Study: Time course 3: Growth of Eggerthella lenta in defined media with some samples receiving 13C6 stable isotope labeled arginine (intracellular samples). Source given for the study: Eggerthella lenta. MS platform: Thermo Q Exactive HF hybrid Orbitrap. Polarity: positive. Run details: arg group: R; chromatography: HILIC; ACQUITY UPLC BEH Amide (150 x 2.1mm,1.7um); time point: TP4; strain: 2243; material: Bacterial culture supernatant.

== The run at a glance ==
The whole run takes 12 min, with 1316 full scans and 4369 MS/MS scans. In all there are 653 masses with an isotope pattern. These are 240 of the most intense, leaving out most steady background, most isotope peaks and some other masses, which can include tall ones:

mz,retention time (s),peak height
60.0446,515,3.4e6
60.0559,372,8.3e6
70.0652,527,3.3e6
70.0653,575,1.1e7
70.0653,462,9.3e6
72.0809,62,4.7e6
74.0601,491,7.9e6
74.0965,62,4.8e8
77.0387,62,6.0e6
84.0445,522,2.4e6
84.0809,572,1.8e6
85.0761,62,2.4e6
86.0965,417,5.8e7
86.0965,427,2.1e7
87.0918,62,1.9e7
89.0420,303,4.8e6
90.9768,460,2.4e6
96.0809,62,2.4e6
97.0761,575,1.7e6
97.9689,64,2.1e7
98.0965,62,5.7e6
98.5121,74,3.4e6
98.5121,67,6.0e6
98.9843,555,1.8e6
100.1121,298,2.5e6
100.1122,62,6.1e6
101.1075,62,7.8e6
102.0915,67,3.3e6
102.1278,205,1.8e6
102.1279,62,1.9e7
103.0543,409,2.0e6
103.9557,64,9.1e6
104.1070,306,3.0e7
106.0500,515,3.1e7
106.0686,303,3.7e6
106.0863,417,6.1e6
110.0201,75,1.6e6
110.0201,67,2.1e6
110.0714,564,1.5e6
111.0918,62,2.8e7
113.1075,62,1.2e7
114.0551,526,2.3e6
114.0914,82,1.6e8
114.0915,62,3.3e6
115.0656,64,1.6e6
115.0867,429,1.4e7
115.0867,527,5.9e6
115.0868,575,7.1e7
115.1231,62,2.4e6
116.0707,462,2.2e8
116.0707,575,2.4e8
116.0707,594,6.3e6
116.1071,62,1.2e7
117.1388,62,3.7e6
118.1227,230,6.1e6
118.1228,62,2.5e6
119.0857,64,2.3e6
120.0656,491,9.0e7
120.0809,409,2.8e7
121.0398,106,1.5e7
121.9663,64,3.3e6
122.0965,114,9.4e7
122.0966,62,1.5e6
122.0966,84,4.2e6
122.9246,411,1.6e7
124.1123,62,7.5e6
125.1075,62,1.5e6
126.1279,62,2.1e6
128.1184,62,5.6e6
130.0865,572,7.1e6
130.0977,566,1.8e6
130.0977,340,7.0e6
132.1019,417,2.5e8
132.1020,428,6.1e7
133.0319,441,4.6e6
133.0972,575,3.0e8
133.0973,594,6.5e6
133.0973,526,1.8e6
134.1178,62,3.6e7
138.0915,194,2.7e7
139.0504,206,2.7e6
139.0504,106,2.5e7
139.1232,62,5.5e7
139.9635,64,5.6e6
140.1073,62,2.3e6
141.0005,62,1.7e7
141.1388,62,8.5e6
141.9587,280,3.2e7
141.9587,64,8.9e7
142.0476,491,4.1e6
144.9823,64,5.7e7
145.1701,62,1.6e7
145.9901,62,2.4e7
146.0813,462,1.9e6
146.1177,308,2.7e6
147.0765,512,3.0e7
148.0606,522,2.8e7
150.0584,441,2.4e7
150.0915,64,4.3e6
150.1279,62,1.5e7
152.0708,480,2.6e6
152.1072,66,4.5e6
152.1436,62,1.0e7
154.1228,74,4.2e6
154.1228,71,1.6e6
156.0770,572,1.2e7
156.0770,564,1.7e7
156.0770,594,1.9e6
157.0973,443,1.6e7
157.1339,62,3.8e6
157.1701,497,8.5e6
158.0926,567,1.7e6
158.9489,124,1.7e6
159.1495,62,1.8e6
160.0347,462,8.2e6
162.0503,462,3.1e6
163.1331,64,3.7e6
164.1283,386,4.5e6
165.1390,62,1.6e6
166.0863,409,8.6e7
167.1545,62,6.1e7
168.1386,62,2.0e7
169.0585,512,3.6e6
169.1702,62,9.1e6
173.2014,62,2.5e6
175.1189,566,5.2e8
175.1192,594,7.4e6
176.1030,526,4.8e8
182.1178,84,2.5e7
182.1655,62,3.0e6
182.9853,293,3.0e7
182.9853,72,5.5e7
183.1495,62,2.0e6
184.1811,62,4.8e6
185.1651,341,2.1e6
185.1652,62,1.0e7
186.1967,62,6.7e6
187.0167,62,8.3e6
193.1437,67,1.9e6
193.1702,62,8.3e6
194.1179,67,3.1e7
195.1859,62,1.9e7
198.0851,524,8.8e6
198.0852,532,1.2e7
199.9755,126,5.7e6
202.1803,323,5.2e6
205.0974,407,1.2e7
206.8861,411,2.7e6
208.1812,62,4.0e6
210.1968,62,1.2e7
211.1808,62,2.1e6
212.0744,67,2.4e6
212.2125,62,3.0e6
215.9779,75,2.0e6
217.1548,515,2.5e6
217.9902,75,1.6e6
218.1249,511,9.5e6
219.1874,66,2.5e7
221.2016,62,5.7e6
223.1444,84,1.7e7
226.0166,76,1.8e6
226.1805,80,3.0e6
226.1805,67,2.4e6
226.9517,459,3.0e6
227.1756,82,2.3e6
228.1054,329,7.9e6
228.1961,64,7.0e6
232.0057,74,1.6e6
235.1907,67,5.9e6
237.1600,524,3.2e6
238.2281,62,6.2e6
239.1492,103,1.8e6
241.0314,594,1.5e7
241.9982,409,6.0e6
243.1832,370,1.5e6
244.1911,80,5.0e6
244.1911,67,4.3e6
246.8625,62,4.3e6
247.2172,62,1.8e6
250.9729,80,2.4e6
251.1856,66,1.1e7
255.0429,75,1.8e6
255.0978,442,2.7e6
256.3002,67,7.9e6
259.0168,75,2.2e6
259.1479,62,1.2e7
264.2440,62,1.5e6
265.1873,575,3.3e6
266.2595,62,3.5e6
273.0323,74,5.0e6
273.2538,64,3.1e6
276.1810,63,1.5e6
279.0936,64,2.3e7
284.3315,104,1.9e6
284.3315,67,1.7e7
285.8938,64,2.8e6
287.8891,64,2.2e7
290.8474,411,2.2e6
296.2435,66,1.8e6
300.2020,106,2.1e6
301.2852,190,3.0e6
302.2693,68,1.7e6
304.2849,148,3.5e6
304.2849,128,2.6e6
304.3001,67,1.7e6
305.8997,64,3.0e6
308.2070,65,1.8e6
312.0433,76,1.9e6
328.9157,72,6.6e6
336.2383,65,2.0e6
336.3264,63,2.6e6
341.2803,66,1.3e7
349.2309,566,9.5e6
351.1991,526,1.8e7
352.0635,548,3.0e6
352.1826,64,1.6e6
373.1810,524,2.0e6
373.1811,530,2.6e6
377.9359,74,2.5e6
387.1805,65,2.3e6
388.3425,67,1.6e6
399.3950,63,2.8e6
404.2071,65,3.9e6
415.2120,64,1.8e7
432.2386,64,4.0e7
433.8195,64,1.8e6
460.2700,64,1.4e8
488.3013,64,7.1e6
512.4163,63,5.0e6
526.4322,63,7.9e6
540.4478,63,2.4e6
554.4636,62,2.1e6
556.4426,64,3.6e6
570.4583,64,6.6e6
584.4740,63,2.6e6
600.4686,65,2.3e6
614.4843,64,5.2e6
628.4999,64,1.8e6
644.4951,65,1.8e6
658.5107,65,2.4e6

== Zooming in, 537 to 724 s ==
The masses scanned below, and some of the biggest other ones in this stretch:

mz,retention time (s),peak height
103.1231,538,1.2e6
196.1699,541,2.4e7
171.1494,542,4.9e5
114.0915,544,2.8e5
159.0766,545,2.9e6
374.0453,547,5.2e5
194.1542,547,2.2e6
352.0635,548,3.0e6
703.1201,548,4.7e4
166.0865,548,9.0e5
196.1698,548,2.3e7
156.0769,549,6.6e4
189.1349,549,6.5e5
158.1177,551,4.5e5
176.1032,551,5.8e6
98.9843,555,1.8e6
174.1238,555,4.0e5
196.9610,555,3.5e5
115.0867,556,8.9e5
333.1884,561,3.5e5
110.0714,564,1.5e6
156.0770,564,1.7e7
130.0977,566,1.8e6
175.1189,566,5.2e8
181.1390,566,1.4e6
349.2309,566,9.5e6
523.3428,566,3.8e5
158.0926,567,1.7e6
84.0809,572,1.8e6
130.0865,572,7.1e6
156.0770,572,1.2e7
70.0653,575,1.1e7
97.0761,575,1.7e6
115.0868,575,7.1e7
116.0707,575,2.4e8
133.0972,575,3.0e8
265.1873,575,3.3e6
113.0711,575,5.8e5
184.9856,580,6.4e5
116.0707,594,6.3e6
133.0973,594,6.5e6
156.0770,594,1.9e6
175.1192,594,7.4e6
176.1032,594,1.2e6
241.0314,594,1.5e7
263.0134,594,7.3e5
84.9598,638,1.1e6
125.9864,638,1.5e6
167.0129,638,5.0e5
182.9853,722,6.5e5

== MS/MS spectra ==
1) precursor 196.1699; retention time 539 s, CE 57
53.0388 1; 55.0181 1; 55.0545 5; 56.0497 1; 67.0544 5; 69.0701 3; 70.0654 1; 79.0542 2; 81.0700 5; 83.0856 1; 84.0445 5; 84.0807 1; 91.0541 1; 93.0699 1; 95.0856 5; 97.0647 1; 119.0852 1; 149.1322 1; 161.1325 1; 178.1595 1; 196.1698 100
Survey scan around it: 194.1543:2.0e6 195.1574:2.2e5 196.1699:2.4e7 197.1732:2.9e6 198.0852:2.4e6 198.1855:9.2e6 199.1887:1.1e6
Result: C12H22NO+; most likely C12H21NO as [M+H]+. No structure assigned. Confidence 0.75.
Structure candidates for C12H21NO [M+H]+, most likely first:
16% 5-[(E)-oct-1-enyl]pyrrolidin-2-one, CCCCCCC=CC1CCC(=O)N1
84% not listed
Peaks:
m/z 53.0388 C4H5+
m/z 55.0181 C3H3O+
m/z 55.0545 C4H7+
m/z 56.0497 C3H6N+
m/z 67.0544 C5H7+
m/z 69.0701 C5H9+
m/z 70.0654 C4H8N+
m/z 79.0542 C6H7+
m/z 81.0700 C6H9+
m/z 83.0856 C6H11+
m/z 84.0445 C4H6NO+
m/z 84.0807 C5H10N+
m/z 91.0541 C7H7+
m/z 93.0699 C7H9+
m/z 95.0856 C7H11+
m/z 97.0647 C6H9O+ loss of C6H13N
m/z 119.0852 C9H11+
m/z 149.1322 C11H17+ loss of CH5NO
m/z 161.1325 C12H17+ loss of H2O + NH3
m/z 178.1595 C12H20N+ loss of H2O
m/z 196.1698 C12H22NO+ (precursor)

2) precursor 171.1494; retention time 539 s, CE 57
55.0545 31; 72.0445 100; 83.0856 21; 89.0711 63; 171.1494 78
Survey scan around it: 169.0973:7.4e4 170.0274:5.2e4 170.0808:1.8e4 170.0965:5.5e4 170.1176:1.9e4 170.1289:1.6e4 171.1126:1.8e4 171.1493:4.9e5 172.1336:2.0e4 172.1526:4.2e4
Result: C9H19N2O+; most likely C9H18N2O as [M+H]+. No structure assigned. Confidence 0.89.
Structure candidates for C9H18N2O [M+H]+, most likely first:
28% 3-Cyclohexyl-1,1-dimethylurea, CN(C)C(=O)NC1CCCCC1
72% not listed
Peaks:
m/z 55.0545 C4H7+
m/z 72.0445 C3H6NO+ loss of C6H13N
m/z 83.0856 C6H11+ loss of C3H8N2O
m/z 89.0711 C3H9N2O+ loss of C6H10
m/z 171.1494 C9H19N2O+ (precursor)

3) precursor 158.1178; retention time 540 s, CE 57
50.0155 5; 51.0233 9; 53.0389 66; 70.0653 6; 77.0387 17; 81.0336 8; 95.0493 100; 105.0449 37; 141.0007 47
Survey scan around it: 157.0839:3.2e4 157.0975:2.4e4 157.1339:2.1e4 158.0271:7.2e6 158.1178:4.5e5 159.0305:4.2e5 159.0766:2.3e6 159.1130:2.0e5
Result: Composition C8H16NO2+; not identified further. Confidence 0.98.
Peaks:
m/z 51.0233 C4H3+
m/z 53.0389 C4H5+
m/z 70.0653 C4H8N+ loss of C4H8O2
m/z 77.0387 C6H5+
m/z 81.0336 C5H5O+
m/z 95.0493 C6H7O+

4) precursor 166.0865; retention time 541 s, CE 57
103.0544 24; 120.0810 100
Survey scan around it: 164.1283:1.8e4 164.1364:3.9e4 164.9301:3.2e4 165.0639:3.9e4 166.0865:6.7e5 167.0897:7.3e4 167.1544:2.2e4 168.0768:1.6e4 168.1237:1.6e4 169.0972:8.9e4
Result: Putatively Phenylalanine (C9H11NO2, [M+H]+): NC(Cc1ccccc1)C(=O)O Regioisomers cannot be ruled out by MS2.
Peaks:
m/z 103.0544 C8H7+ loss of CH5NO2
m/z 120.0810 C8H10N+ loss of CH2O2

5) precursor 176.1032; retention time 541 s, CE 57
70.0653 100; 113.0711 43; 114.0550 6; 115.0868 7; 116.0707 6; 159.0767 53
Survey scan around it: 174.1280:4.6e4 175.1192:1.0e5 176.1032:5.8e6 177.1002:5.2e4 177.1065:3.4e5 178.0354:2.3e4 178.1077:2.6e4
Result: Putatively Citrulline (C6H13N3O3, [M+H]+): NC(=O)NCCCC(N)C(=O)O.
Peaks:
m/z 70.0653 C4H8N+
m/z 113.0711 C5H9N2O+ loss of CH5NO2
m/z 114.0550 C5H8NO2+ loss of CH6N2O
m/z 115.0868 C5H11N2O+ loss of CH3NO2
m/z 116.0707 C5H10NO2+ (*CCCC(N)C(=O)O)
m/z 159.0767 C6H11N2O3+ loss of NH3

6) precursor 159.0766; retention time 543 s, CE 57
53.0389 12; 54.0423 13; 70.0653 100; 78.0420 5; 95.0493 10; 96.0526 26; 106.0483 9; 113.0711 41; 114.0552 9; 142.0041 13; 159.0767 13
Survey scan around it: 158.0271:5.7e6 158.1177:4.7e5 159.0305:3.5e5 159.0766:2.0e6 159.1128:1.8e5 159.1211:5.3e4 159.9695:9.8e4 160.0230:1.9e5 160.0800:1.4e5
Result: Composition C6H11N2O3+; not identified further. Confidence 1.00.
Peaks:
m/z 53.0389 C4H5+
m/z 70.0653 C4H8N+ loss of C2H3NO3
m/z 113.0711 C5H9N2O+ loss of CH2O2
m/z 114.0552 C5H8NO2+ loss of CH3NO
m/z 159.0767 C6H11N2O3+ (precursor)

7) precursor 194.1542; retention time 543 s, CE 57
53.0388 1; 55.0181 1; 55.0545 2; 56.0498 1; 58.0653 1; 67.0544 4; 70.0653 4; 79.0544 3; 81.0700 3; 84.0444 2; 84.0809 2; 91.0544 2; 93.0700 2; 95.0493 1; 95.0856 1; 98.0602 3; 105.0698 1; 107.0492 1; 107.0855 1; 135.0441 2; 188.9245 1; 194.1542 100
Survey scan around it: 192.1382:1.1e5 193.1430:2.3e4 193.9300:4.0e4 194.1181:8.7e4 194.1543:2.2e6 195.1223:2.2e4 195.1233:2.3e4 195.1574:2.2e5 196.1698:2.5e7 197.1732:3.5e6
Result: C12H20NO+; most likely C12H19NO as [M+H]+. No structure assigned. Confidence 0.85.
Structure candidates for C12H19NO [M+H]+, most likely first:
15% 1-azatricyclo[7.3.1.05,13]tridecan-2-one, O=C1CCC2CCCC3CCCN1C32
6% 4-methyl-9-azatricyclo[7.3.0.03,5]dodecan-8-one, CC1C2CCC(=O)N3CCCC3CC12
5% C=CCC1CCCC(=O)N2CCCC12
74% not listed
Peaks:
m/z 53.0388 C4H5+
m/z 55.0181 C3H3O+
m/z 55.0545 C4H7+
m/z 56.0498 C3H6N+
m/z 58.0653 C3H8N+
m/z 67.0544 C5H7+
m/z 70.0653 C4H8N+
m/z 79.0544 C6H7+
m/z 81.0700 C6H9+
m/z 84.0444 C4H6NO+
m/z 84.0809 C5H10N+
m/z 91.0544 C7H7+
m/z 93.0700 C7H9+
m/z 95.0493 C6H7O+ loss of C6H13N
m/z 95.0856 C7H11+ loss of C5H9NO
m/z 98.0602 C5H8NO+ loss of C7H12
m/z 105.0698 C8H9+ loss of C4H11NO
m/z 107.0492 C7H7O+ loss of C5H13N
m/z 107.0855 C8H11+ loss of C4H9NO
m/z 194.1542 C12H20NO+ (precursor)

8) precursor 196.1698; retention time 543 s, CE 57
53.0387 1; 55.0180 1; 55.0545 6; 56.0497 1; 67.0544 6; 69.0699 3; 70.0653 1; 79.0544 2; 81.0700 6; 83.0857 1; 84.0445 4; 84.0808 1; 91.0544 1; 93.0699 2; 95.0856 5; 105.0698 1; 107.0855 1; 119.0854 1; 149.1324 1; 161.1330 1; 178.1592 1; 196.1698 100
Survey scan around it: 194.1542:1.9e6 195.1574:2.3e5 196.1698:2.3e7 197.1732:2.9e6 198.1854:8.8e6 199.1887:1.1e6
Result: C12H22NO+; most likely C12H21NO as [M+H]+. No structure assigned. Confidence 0.75.
Structure candidates for C12H21NO [M+H]+, most likely first:
16% 5-[(E)-oct-1-enyl]pyrrolidin-2-one, CCCCCCC=CC1CCC(=O)N1
84% not listed
Peaks:
m/z 53.0387 C4H5+
m/z 55.0180 C3H3O+
m/z 55.0545 C4H7+
m/z 56.0497 C3H6N+
m/z 67.0544 C5H7+
m/z 69.0699 C5H9+
m/z 70.0653 C4H8N+
m/z 79.0544 C6H7+
m/z 81.0700 C6H9+
m/z 83.0857 C6H11+
m/z 84.0445 C4H6NO+
m/z 84.0808 C5H10N+
m/z 91.0544 C7H7+
m/z 93.0699 C7H9+
m/z 95.0856 C7H11+
m/z 105.0698 C8H9+
m/z 107.0855 C8H11+ loss of C4H11NO
m/z 119.0854 C9H11+
m/z 149.1324 C11H17+ loss of CH5NO
m/z 161.1330 C12H17+ loss of H2O + NH3
m/z 178.1592 C12H20N+ loss of H2O
m/z 196.1698 C12H22NO+ (precursor)

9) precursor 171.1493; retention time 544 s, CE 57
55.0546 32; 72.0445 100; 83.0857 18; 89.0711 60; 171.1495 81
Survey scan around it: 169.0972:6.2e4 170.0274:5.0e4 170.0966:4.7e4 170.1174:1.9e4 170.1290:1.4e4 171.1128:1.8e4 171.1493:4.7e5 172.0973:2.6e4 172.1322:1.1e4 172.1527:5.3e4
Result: C9H19N2O+; most likely C9H18N2O as [M+H]+. No structure assigned. Confidence 0.89.
Structure candidates for C9H18N2O [M+H]+, most likely first:
28% 3-Cyclohexyl-1,1-dimethylurea, CN(C)C(=O)NC1CCCCC1
72% not listed
Peaks:
m/z 55.0546 C4H7+
m/z 72.0445 C3H6NO+ loss of C6H13N
m/z 83.0857 C6H11+ loss of C3H8N2O
m/z 89.0711 C3H9N2O+ loss of C6H10
m/z 171.1495 C9H19N2O+ (precursor)

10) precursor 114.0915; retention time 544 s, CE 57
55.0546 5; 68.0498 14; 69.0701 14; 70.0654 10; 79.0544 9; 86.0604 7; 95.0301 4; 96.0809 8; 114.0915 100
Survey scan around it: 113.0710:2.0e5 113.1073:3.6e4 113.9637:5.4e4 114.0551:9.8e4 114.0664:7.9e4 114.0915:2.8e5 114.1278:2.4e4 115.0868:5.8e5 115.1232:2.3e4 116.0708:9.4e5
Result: Composition C6H12NO+; not identified further. Confidence 1.00.
Peaks:
m/z 55.0546 C4H7+ loss of C2H5NO
m/z 68.0498 C4H6N+ loss of C2H6O
m/z 69.0701 C5H9+ loss of CH3NO
m/z 70.0654 C4H8N+ loss of C2H4O
m/z 79.0544 C6H7+ loss of H2O + NH3
m/z 86.0604 C4H8NO+ loss of C2H4
m/z 96.0809 C6H10N+ loss of H2O
m/z 114.0915 C6H12NO+ (precursor)

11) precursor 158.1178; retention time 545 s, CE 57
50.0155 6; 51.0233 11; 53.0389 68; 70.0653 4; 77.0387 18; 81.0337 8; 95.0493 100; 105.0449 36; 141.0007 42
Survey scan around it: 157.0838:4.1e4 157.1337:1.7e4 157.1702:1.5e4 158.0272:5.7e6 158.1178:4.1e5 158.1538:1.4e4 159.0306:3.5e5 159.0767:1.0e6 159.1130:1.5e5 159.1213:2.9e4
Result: Composition C8H16NO2+; not identified further. Confidence 0.98.
Peaks:
m/z 51.0233 C4H3+
m/z 53.0389 C4H5+
m/z 70.0653 C4H8N+ loss of C4H8O2
m/z 77.0387 C6H5+
m/z 81.0337 C5H5O+
m/z 95.0493 C6H7O+

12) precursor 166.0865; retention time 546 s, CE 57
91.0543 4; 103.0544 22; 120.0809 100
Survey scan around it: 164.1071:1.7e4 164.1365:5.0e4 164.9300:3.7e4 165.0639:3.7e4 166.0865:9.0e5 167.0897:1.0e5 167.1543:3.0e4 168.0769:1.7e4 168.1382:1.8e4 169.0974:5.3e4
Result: Putatively Phenylalanine (C9H11NO2, [M+H]+): NC(Cc1ccccc1)C(=O)O.
Peaks:
m/z 91.0543 C7H7+ loss of C2H5NO2
m/z 103.0544 C8H7+ loss of CH5NO2
m/z 120.0809 C8H10N+ loss of CH2O2

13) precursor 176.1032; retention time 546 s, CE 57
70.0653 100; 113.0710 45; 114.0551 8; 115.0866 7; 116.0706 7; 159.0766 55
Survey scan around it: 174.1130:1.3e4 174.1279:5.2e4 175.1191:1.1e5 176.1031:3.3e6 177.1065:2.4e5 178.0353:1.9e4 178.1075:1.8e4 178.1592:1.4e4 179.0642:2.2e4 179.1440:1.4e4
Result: Level 2: Citrulline | C6H13N3O3 | [M+H]+ | NC(=O)NCCCC(N)C(=O)O Stereochemistry is not determined.
Peaks:
m/z 70.0653 C4H8N+
m/z 113.0710 C5H9N2O+ loss of CH5NO2
m/z 114.0551 C5H8NO2+ loss of CH6N2O
m/z 115.0866 C5H11N2O+ loss of CH3NO2
m/z 116.0706 C5H10NO2+ (*CCCC(N)C(=O)O)
m/z 159.0766 C6H11N2O3+ loss of NH3

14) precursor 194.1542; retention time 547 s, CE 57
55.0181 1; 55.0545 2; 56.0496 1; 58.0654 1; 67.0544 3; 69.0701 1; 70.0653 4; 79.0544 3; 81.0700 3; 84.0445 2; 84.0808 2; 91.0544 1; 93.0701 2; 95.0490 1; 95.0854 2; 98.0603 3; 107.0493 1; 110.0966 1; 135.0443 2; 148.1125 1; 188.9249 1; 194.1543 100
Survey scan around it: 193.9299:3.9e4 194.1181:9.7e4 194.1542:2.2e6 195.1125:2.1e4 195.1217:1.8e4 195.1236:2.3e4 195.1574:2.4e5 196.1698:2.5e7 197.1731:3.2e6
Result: C12H20NO+; most likely C12H19NO as [M+H]+. No structure assigned. Confidence 0.84.
Structure candidates for C12H19NO [M+H]+, most likely first:
15% 1-azatricyclo[7.3.1.05,13]tridecan-2-one, O=C1CCC2CCCC3CCCN1C32
6% 4-methyl-9-azatricyclo[7.3.0.03,5]dodecan-8-one, CC1C2CCC(=O)N3CCCC3CC12
5% C=CCC1CCCC(=O)N2CCCC12
74% not listed
Peaks:
m/z 55.0181 C3H3O+
m/z 55.0545 C4H7+
m/z 56.0496 C3H6N+
m/z 58.0654 C3H8N+
m/z 67.0544 C5H7+
m/z 69.0701 C5H9+
m/z 70.0653 C4H8N+
m/z 79.0544 C6H7+
m/z 81.0700 C6H9+
m/z 84.0445 C4H6NO+
m/z 84.0808 C5H10N+
m/z 91.0544 C7H7+
m/z 93.0701 C7H9+
m/z 95.0490 C6H7O+ loss of C6H13N
m/z 95.0854 C7H11+ loss of C5H9NO
m/z 98.0603 C5H8NO+ loss of C7H12
m/z 107.0493 C7H7O+ loss of C5H13N
m/z 110.0966 C7H12N+ loss of C5H8O
m/z 148.1125 C10H14N+ loss of C2H6O
m/z 194.1543 C12H20NO+ (precursor)

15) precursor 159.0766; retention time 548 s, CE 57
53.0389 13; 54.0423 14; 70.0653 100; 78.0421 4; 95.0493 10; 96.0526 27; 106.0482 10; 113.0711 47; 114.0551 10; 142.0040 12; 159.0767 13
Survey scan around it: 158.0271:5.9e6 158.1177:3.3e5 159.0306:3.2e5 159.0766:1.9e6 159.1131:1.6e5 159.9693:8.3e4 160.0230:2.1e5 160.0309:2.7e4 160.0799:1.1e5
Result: Composition C6H11N2O3+; not identified further. Confidence 1.00.
Peaks:
m/z 53.0389 C4H5+
m/z 70.0653 C4H8N+ loss of C2H3NO3
m/z 113.0711 C5H9N2O+ loss of CH2O2
m/z 114.0551 C5H8NO2+ loss of CH3NO
m/z 159.0767 C6H11N2O3+ (precursor)

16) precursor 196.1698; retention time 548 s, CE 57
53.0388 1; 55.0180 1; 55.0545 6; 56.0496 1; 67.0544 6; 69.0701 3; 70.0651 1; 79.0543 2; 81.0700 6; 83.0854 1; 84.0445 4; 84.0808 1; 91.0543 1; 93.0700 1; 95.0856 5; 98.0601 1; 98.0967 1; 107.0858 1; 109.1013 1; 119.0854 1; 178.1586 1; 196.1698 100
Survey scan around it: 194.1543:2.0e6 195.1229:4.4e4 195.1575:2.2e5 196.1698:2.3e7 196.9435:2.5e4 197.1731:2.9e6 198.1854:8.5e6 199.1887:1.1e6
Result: C12H22NO+; most likely C12H21NO as [M+H]+. No structure assigned. Confidence 0.74.
Structure candidates for C12H21NO [M+H]+, most likely first:
16% 5-[(E)-oct-1-enyl]pyrrolidin-2-one, CCCCCCC=CC1CCC(=O)N1
84% not listed
Peaks:
m/z 53.0388 C4H5+
m/z 55.0180 C3H3O+
m/z 55.0545 C4H7+
m/z 56.0496 C3H6N+
m/z 67.0544 C5H7+
m/z 69.0701 C5H9+
m/z 70.0651 C4H8N+
m/z 79.0543 C6H7+
m/z 81.0700 C6H9+
m/z 83.0854 C6H11+
m/z 84.0445 C4H6NO+
m/z 84.0808 C5H10N+
m/z 91.0543 C7H7+
m/z 93.0700 C7H9+
m/z 95.0856 C7H11+
m/z 98.0601 C5H8NO+ loss of C7H14
m/z 98.0967 C6H12N+ loss of C6H10O
m/z 107.0858 C8H11+ loss of C4H11NO
m/z 109.1013 C8H13+ loss of C4H9NO
m/z 119.0854 C9H11+
m/z 178.1586 C12H20N+ loss of H2O
m/z 196.1698 C12H22NO+ (precursor)

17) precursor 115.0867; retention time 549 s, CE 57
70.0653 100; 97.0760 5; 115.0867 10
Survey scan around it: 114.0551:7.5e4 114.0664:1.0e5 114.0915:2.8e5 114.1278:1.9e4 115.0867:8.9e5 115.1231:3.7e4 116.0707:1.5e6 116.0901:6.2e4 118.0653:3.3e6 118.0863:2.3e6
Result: Composition C5H11N2O+; not identified further. Possibly formed in the source. Confidence 1.00.
Peaks:
m/z 70.0653 C4H8N+ loss of CH3NO
m/z 97.0760 C5H9N2+ loss of H2O
m/z 115.0867 C5H11N2O+ (precursor)

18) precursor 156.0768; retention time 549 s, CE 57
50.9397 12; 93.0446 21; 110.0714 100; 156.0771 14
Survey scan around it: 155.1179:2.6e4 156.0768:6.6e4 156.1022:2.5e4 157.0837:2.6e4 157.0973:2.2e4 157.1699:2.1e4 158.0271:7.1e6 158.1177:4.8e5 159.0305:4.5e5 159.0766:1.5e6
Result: C6H10N3O2+; most likely C6H9N3O2 as [M+H]+. No structure assigned. Confidence 0.93.
Structure candidates for C6H9N3O2 [M+H]+, most likely first:
15% histidine, NC(Cc1c[nH]cn1)C(=O)O
85% not listed
Peaks:
m/z 93.0446 C5H5N2+ loss of CH5NO2
m/z 110.0714 C5H8N3+ loss of CH2O2
m/z 156.0771 C6H10N3O2+ (precursor)

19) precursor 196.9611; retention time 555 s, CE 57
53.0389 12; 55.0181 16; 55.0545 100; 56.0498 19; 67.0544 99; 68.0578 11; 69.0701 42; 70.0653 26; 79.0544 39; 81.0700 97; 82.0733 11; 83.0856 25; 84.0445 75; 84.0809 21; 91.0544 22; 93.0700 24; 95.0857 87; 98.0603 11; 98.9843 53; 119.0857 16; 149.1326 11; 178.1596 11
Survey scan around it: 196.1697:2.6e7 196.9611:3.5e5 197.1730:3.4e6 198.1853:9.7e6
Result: Possibly a dimer of the ion at 98.9843. Neutral losses: H3PO4 to 98.9843. The spectrum may be mixed.

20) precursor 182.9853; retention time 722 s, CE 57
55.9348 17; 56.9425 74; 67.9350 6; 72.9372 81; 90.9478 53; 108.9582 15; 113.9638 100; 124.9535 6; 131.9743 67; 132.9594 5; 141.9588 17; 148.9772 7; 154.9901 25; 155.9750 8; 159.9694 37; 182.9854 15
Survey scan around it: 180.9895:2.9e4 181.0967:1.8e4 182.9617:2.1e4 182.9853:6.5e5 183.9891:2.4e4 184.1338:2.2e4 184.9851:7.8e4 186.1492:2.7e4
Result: Reads as inorganic or metal-containing ion. Confidence 0.80.

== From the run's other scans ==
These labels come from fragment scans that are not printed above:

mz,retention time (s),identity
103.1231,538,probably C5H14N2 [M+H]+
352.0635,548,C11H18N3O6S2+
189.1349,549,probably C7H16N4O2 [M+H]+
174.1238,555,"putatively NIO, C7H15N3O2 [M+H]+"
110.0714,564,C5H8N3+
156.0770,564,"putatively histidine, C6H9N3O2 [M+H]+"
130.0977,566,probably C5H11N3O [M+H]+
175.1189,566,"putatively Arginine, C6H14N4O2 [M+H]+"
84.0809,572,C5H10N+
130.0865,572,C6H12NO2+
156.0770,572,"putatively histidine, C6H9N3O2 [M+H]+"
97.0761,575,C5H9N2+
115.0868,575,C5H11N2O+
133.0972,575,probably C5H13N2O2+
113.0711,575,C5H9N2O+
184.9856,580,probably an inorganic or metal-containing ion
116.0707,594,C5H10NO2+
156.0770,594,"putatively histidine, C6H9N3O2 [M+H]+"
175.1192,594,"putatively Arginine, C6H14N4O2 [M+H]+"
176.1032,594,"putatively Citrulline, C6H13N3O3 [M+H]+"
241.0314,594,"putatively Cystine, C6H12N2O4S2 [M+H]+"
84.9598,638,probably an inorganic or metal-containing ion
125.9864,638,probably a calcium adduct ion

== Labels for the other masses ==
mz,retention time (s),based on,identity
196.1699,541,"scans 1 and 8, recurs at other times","probably C12H21NO [M+H]+ (perhaps background, or a peak's tail)"
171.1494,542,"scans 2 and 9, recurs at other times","probably C9H18N2O [M+H]+ (perhaps background, or a peak's tail)"
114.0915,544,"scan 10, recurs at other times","C6H12NO+ (perhaps background, or a peak's tail)"
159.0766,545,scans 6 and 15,C6H11N2O3+
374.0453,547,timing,probably [M+Na]+ of the molecule that gives 352.0635 (C11H17N3O6S2)
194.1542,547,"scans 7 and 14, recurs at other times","probably C12H19NO [M+H]+ (perhaps background, or a peak's tail)"
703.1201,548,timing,probably [2M+H]+ of the molecule that gives 352.0635 (C11H17N3O6S2)
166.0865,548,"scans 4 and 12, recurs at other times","putatively Phenylalanine, C9H11NO2 [M+H]+ (perhaps background, or a peak's tail)"
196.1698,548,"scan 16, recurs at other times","probably C12H21NO [M+H]+ (perhaps background, or a peak's tail)"
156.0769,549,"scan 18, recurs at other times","probably C6H9N3O2 [M+H]+ (perhaps background, or a peak's tail)"
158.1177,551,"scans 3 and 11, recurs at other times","C8H16NO2+ (perhaps background, or a peak's tail)"
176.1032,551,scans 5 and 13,"putatively Citrulline, C6H13N3O3 [M+H]+"
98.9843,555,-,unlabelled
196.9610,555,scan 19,unlabelled
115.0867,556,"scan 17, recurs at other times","C5H11N2O+ (perhaps background, or a peak's tail)"
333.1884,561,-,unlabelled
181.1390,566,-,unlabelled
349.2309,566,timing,probably [2M+H]+ of the molecule that gives 175.1189 (putatively Arginine)
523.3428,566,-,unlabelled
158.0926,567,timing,probably [M+H-NH3]+ of the molecule that gives 175.1189 (putatively Arginine)
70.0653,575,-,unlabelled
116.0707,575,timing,probably [M+H-NH3]+ of the molecule that gives 133.0972 (C5H12N2O2)
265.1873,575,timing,probably [2M+H]+ of the molecule that gives 133.0972 (C5H12N2O2)
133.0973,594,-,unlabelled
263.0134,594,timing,probably [M+Na]+ of the molecule that gives 241.0314 (putatively Cystine)
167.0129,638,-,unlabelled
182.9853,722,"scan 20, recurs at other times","probably an inorganic or metal-containing ion (perhaps background, or a peak's tail)"

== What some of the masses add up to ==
- At 548 s, 3 masses probably come from one molecule, C11H17N3O6S2: 352.0635 [M+H]+, 374.0453 [M+Na]+ and 703.1201 [2M+H]+.
- At 566 s, 3 masses probably come from one molecule, putatively Arginine (C6H14N4O2): 175.1189 [M+H]+, 349.2309 [2M+H]+ and 158.0926 [M+H-NH3]+.
- At 575 s, 3 masses probably come from one molecule, C5H12N2O2: 133.0972 [M+H]+, 265.1873 [2M+H]+ and 116.0707 [M+H-NH3]+.
- At 594 s, 2 masses probably come from one molecule, putatively Cystine (C6H12N2O4S2): 241.0314 [M+H]+ and 263.0134 [M+Na]+.